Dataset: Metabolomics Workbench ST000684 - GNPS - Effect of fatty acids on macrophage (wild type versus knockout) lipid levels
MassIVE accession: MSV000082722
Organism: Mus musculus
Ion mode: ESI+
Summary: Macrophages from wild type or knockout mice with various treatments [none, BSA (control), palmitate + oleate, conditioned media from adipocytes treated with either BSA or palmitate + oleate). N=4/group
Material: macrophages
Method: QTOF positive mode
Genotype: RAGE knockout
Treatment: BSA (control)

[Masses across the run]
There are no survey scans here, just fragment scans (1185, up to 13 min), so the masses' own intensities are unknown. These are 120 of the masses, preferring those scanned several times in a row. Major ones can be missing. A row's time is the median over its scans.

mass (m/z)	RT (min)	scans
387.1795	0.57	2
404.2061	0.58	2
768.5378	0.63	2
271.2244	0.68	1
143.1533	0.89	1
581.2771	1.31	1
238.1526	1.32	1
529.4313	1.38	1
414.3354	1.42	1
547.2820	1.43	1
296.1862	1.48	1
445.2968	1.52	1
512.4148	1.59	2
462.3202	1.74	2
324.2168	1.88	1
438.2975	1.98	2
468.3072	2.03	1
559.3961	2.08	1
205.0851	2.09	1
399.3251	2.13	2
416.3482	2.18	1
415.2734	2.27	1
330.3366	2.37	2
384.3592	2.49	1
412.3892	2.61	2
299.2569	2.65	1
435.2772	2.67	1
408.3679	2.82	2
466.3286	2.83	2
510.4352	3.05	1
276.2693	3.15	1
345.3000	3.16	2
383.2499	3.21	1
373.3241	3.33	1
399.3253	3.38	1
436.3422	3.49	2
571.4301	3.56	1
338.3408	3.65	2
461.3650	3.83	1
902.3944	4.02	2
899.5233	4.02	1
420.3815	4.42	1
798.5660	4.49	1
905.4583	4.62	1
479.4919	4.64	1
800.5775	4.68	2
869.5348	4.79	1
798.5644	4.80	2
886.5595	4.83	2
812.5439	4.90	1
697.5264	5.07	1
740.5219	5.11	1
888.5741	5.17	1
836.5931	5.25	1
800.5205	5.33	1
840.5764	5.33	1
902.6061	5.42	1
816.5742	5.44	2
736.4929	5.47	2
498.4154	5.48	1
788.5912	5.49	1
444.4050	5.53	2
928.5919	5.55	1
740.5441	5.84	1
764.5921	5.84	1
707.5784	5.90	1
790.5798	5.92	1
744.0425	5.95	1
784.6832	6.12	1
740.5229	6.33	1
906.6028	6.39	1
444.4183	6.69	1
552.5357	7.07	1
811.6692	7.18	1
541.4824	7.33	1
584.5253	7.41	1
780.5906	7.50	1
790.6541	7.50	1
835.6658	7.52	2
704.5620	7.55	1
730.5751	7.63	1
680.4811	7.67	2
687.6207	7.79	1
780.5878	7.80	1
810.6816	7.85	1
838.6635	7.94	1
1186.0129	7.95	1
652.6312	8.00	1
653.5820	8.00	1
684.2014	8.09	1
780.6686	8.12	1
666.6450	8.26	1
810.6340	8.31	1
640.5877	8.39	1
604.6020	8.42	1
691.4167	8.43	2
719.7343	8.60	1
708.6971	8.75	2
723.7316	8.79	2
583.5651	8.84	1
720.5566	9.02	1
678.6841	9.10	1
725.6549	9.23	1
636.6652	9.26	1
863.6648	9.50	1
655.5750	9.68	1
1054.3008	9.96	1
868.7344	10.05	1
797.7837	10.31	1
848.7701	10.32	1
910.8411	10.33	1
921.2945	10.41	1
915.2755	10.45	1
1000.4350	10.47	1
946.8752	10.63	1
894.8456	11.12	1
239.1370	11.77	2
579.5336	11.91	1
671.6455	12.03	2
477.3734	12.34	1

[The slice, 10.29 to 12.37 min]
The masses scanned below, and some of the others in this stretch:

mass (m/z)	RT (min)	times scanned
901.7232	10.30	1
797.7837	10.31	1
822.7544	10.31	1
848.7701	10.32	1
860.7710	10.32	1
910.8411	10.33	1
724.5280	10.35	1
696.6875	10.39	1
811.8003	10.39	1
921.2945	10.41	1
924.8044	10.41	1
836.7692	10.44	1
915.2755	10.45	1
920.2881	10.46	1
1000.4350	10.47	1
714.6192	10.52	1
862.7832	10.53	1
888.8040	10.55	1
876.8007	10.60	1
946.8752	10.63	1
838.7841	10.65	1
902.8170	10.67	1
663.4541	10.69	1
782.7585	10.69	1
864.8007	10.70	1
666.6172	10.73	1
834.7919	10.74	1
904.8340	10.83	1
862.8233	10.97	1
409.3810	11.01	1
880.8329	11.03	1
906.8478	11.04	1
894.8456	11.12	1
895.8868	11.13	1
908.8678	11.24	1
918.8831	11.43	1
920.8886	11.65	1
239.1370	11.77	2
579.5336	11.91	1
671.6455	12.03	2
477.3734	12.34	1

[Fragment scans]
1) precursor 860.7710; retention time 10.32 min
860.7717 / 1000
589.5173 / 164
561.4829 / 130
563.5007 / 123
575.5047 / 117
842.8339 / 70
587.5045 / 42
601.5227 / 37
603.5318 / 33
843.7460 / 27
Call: triacylglycerol; TG 51:3; C54H98O6; [M+NH4]+.
Peak assignments: 563.5007 C36H67O4+; 575.5047 C37H67O4+; 587.5045 C38H67O4+; 589.5173 C38H69O4+; 603.5318 C39H71O4+; 843.7460 C54H99O6+ (NH3 lost); 860.7717 C54H102NO6+ precursor

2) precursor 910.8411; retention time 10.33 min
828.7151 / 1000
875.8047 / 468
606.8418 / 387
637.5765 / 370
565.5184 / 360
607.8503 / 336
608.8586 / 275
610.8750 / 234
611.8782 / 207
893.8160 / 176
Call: Mass differences fit NH3 to 893.8160, H2O + NH3 to 875.8047. No confident formula. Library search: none.

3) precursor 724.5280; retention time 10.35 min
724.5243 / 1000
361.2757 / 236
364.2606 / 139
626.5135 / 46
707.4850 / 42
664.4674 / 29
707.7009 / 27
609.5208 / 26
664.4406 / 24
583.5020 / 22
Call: Probably PE O-36:5, C41H74NO7P, as [M+H]+.
Peak assignments: 361.2757 C26H35N+•; 364.2606 C18H39NO4P+; 664.4674 C38H67NO6P+ (C3H8O lost); 724.5243 C41H75NO7P+ precursor

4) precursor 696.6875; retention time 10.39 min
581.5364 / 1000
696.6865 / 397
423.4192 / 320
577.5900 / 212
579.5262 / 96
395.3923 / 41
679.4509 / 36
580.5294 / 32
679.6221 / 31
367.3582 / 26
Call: Formula candidates: C44H90NO4+ 0.72. Assuming C44H90NO4+: assigned product ions: 577.5900 C39H77O2+, 423.4192 C28H55O2+. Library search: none.

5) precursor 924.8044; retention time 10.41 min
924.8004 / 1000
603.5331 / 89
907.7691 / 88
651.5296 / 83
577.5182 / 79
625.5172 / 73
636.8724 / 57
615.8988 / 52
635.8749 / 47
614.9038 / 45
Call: [M+NH4]+ of TG 56:6, C59H102O6 (rule-based lipid annotation).
Peak assignments: 577.5182 C37H69O4+; 603.5331 C39H71O4+; 625.5172 C41H69O4+; 907.7691 C59H103O6+ (NH3 lost); 924.8004 C59H106NO6+ precursor

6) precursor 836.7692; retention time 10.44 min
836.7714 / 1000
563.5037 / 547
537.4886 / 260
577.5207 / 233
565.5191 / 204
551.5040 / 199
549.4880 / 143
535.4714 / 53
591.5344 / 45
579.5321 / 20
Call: [M+NH4]+ of TG 49:1, C52H98O6 (rule-based lipid annotation).
Peak assignments: 535.4714 C34H63O4+; 537.4886 C34H65O4+; 549.4880 C35H65O4+; 551.5040 C35H67O4+; 563.5037 C36H67O4+; 565.5191 C36H69O4+; 577.5207 C37H69O4+; 591.5344 C38H71O4+; 836.7714 C52H102NO6+ precursor

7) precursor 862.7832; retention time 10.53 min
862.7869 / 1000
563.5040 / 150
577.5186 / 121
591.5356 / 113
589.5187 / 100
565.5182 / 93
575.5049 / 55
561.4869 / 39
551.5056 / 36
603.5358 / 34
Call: Level 3: TG 51:2 | C54H100O6 | [M+NH4]+. Only the total of carbons and double bonds is known.
Peak assignments: 551.5056 C35H67O4+; 561.4869 C36H65O4+; 563.5040 C36H67O4+; 565.5182 C36H69O4+; 575.5049 C37H67O4+; 577.5186 C37H69O4+; 589.5187 C38H69O4+; 591.5356 C38H71O4+; 603.5358 C39H71O4+; 862.7869 C54H104NO6+ precursor

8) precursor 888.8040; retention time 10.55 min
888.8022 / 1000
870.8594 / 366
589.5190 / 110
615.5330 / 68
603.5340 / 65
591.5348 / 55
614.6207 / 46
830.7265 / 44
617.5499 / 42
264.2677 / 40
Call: Lipid: TG 53:3 (C56H102O6, [M+NH4]+).
Peak assignments: 264.2677 C18H34N+; 589.5190 C38H69O4+; 591.5348 C38H71O4+; 603.5340 C39H71O4+; 614.6207 C42H80NO+; 615.5330 C40H71O4+; 617.5499 C40H73O4+; 830.7265 C52H96NO6+ (C4H10 lost); 888.8022 C56H106NO6+ precursor

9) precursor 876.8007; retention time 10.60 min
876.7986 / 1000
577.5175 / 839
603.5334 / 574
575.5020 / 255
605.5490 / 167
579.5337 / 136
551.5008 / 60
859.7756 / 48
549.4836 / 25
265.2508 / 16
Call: Lipid: TG 52:2 (C55H102O6, [M+NH4]+).
Peak assignments: 551.5008 C35H67O4+; 575.5020 C37H67O4+; 577.5175 C37H69O4+; 579.5337 C37H71O4+; 603.5334 C39H71O4+; 605.5490 C39H73O4+; 859.7756 C55H103O6+ (NH3 lost); 876.7986 C55H106NO6+ precursor

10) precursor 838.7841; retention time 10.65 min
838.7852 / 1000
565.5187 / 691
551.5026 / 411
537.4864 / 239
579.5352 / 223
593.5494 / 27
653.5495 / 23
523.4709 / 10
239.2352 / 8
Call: triacylglycerol; TG 49:0; C52H100O6; [M+NH4]+.
Peak assignments: 537.4864 C34H65O4+; 551.5026 C35H67O4+; 565.5187 C36H69O4+; 579.5352 C37H71O4+; 838.7852 C52H104NO6+ precursor

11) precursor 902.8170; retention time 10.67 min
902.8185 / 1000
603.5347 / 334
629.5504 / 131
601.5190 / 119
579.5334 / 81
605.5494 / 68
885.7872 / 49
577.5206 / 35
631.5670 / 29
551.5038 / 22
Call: Level 3: TG 54:3 | C57H104O6 | [M+NH4]+.
Peak assignments: 551.5038 C35H67O4+; 577.5206 C37H69O4+; 579.5334 C37H71O4+; 601.5190 C39H69O4+; 603.5347 C39H71O4+; 605.5494 C39H73O4+; 629.5504 C41H73O4+; 631.5670 C41H75O4+; 885.7872 C57H105O6+ (NH3 lost); 902.8185 C57H108NO6+ precursor

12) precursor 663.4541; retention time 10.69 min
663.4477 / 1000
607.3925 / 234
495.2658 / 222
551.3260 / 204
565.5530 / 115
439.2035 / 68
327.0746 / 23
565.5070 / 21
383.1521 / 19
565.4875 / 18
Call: Mass differences fit C4H8 to 607.3925. No confident formula. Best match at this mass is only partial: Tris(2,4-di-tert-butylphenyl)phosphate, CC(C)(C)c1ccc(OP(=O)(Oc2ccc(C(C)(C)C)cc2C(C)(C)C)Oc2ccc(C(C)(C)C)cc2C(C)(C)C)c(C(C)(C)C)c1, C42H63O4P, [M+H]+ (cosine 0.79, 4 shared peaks).

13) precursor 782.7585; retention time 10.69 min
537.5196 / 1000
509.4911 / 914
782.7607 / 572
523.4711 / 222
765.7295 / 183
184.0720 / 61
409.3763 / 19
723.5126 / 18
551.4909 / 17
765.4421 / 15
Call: Composition C49H100NO5+; not identified further. A better scan would help confirm this.

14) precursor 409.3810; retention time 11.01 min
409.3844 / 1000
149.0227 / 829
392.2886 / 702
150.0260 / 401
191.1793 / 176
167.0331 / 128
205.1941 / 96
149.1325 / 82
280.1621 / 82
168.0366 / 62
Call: Fragments with one fitting formula: 149.1325 C11H17+. No confident formula. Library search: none.

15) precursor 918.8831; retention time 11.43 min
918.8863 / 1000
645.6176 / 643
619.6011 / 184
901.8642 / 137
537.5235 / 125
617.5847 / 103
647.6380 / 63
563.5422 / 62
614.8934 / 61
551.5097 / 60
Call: Ion formula probably C59H116NO5+.
Peak assignments: 537.5235 C35H69O3+; 617.5847 C41H77O3+; 619.6011 C41H79O3+; 645.6176 C43H81O3+; 918.8863 C59H116NO5+ precursor

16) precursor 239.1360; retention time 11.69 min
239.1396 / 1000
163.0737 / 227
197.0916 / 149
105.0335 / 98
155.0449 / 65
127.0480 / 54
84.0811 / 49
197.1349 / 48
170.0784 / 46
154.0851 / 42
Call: Fragments with one fitting formula: 84.0811 C5H10N+. No confident formula. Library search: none.

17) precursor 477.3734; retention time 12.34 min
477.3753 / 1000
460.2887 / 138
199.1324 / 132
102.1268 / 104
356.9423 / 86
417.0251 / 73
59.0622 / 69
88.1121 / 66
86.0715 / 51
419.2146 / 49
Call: Fragments with one fitting formula: 102.1268 C6H16N+, 88.1121 C5H14N+. No confident formula. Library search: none.

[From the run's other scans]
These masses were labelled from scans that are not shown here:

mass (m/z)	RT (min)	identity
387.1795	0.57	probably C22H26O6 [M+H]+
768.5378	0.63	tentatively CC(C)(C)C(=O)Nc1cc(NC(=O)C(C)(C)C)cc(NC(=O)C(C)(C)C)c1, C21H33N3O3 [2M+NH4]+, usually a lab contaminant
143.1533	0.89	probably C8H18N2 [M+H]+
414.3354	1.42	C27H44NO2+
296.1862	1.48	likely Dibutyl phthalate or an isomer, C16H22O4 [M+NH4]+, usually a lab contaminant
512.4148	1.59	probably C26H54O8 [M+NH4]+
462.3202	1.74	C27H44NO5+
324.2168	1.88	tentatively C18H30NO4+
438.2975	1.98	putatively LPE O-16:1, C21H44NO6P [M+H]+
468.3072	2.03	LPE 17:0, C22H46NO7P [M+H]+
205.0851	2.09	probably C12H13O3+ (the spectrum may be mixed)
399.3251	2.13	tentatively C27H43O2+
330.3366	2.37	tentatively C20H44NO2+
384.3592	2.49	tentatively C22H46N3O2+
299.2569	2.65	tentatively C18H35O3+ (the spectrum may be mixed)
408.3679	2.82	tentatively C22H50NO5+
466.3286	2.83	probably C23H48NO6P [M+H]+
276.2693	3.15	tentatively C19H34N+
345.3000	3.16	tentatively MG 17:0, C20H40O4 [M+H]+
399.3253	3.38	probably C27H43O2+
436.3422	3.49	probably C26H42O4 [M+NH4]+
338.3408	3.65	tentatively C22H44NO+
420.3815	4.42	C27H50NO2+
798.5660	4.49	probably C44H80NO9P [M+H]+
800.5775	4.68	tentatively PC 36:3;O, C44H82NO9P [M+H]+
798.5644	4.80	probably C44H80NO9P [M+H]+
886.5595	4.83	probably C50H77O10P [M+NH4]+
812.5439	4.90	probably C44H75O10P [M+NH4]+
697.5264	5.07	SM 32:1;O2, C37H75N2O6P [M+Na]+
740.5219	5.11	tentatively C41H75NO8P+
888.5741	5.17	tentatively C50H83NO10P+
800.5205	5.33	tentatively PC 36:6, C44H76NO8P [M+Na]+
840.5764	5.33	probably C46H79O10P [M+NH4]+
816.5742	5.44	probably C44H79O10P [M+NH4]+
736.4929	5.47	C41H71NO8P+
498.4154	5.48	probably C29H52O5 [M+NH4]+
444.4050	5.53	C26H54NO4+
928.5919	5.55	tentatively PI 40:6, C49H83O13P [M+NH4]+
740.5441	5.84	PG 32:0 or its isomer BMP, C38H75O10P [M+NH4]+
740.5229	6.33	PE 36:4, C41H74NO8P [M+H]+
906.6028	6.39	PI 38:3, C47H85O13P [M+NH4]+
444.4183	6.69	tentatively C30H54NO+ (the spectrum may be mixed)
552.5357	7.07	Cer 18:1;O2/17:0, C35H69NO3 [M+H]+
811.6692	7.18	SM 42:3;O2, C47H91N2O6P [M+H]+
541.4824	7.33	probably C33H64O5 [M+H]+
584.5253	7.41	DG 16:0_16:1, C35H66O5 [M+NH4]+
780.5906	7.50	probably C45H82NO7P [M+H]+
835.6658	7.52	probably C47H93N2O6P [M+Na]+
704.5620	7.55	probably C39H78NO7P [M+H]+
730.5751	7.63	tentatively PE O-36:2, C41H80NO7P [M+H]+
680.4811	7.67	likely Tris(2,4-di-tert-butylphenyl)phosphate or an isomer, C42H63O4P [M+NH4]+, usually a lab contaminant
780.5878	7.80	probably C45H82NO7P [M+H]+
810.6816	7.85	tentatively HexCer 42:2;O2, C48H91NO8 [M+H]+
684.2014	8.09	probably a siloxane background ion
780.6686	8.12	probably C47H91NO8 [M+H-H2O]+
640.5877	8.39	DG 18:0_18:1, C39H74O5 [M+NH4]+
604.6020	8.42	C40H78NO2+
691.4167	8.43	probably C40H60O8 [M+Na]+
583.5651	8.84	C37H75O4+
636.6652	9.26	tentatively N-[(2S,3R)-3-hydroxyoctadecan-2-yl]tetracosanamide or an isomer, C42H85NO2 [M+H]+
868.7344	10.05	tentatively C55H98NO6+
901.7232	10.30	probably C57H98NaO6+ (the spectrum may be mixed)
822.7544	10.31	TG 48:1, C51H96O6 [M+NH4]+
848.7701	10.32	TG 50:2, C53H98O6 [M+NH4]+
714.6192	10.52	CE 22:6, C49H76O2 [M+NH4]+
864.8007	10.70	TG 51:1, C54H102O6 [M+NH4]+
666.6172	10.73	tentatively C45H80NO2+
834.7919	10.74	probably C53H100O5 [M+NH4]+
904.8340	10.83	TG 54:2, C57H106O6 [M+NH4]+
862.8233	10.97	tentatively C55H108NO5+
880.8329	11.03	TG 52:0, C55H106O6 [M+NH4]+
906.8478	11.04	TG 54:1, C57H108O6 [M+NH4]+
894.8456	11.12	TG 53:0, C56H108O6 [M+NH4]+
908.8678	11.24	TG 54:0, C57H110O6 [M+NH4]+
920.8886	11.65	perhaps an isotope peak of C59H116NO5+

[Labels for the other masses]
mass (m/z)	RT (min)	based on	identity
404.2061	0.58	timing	probably [M+NH4]+ of the molecule that gives 387.1795 (C22H26O6)
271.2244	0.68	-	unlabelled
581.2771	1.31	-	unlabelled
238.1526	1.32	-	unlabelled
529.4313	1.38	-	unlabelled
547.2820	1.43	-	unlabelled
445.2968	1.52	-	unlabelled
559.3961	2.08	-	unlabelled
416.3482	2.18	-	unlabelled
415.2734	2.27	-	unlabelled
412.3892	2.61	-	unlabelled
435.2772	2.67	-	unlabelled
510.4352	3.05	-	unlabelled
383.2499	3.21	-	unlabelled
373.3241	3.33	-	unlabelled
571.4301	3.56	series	likely an ethoxylated polymer, one of a series 44.026 Da apart in neutral mass
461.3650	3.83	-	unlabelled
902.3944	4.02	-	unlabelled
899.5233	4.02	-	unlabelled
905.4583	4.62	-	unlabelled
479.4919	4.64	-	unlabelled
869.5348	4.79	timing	probably [M+H]+ of the molecule that gives 886.5595 (C50H77O10P)
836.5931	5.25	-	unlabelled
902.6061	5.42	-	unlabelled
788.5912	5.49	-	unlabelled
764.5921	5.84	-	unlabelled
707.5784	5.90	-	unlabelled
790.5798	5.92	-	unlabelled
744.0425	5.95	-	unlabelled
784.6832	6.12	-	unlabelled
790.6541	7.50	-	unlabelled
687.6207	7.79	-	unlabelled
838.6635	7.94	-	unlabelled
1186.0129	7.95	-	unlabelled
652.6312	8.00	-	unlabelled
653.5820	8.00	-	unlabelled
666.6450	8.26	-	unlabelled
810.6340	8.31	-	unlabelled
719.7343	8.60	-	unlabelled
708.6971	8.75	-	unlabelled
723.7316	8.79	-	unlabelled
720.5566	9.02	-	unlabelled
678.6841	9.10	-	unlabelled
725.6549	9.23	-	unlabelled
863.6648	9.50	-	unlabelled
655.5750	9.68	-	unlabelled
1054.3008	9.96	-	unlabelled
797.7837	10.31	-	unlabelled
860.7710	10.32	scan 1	TG 51:3, C54H98O6 [M+NH4]+
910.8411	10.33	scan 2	unlabelled
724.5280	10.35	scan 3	likely PE O-36:5, C41H74NO7P [M+H]+
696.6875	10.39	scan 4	unlabelled
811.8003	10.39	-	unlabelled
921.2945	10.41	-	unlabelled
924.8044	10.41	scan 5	TG 56:6, C59H102O6 [M+NH4]+
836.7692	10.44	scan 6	TG 49:1, C52H98O6 [M+NH4]+
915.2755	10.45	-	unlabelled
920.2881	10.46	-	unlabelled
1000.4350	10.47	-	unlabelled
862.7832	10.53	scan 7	TG 51:2, C54H100O6 [M+NH4]+
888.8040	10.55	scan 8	TG 53:3, C56H102O6 [M+NH4]+
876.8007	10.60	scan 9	TG 52:2, C55H102O6 [M+NH4]+
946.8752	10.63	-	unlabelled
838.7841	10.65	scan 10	TG 49:0, C52H100O6 [M+NH4]+
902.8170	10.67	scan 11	TG 54:3, C57H104O6 [M+NH4]+
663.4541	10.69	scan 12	unlabelled
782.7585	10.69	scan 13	probably C49H100NO5+
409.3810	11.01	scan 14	unlabelled
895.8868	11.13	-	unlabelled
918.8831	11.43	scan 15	tentatively C59H116NO5+
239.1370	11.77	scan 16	unlabelled
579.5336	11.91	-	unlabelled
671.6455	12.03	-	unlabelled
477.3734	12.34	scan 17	unlabelled

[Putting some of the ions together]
- At 0.57 min, 2 masses probably come from one molecule, C22H26O6: 387.1795 [M+H]+ and 404.2061 [M+NH4]+.
- At 4.83 min, 2 masses probably come from one molecule, C50H77O10P: 886.5595 [M+NH4]+ and 869.5348 [M+H]+.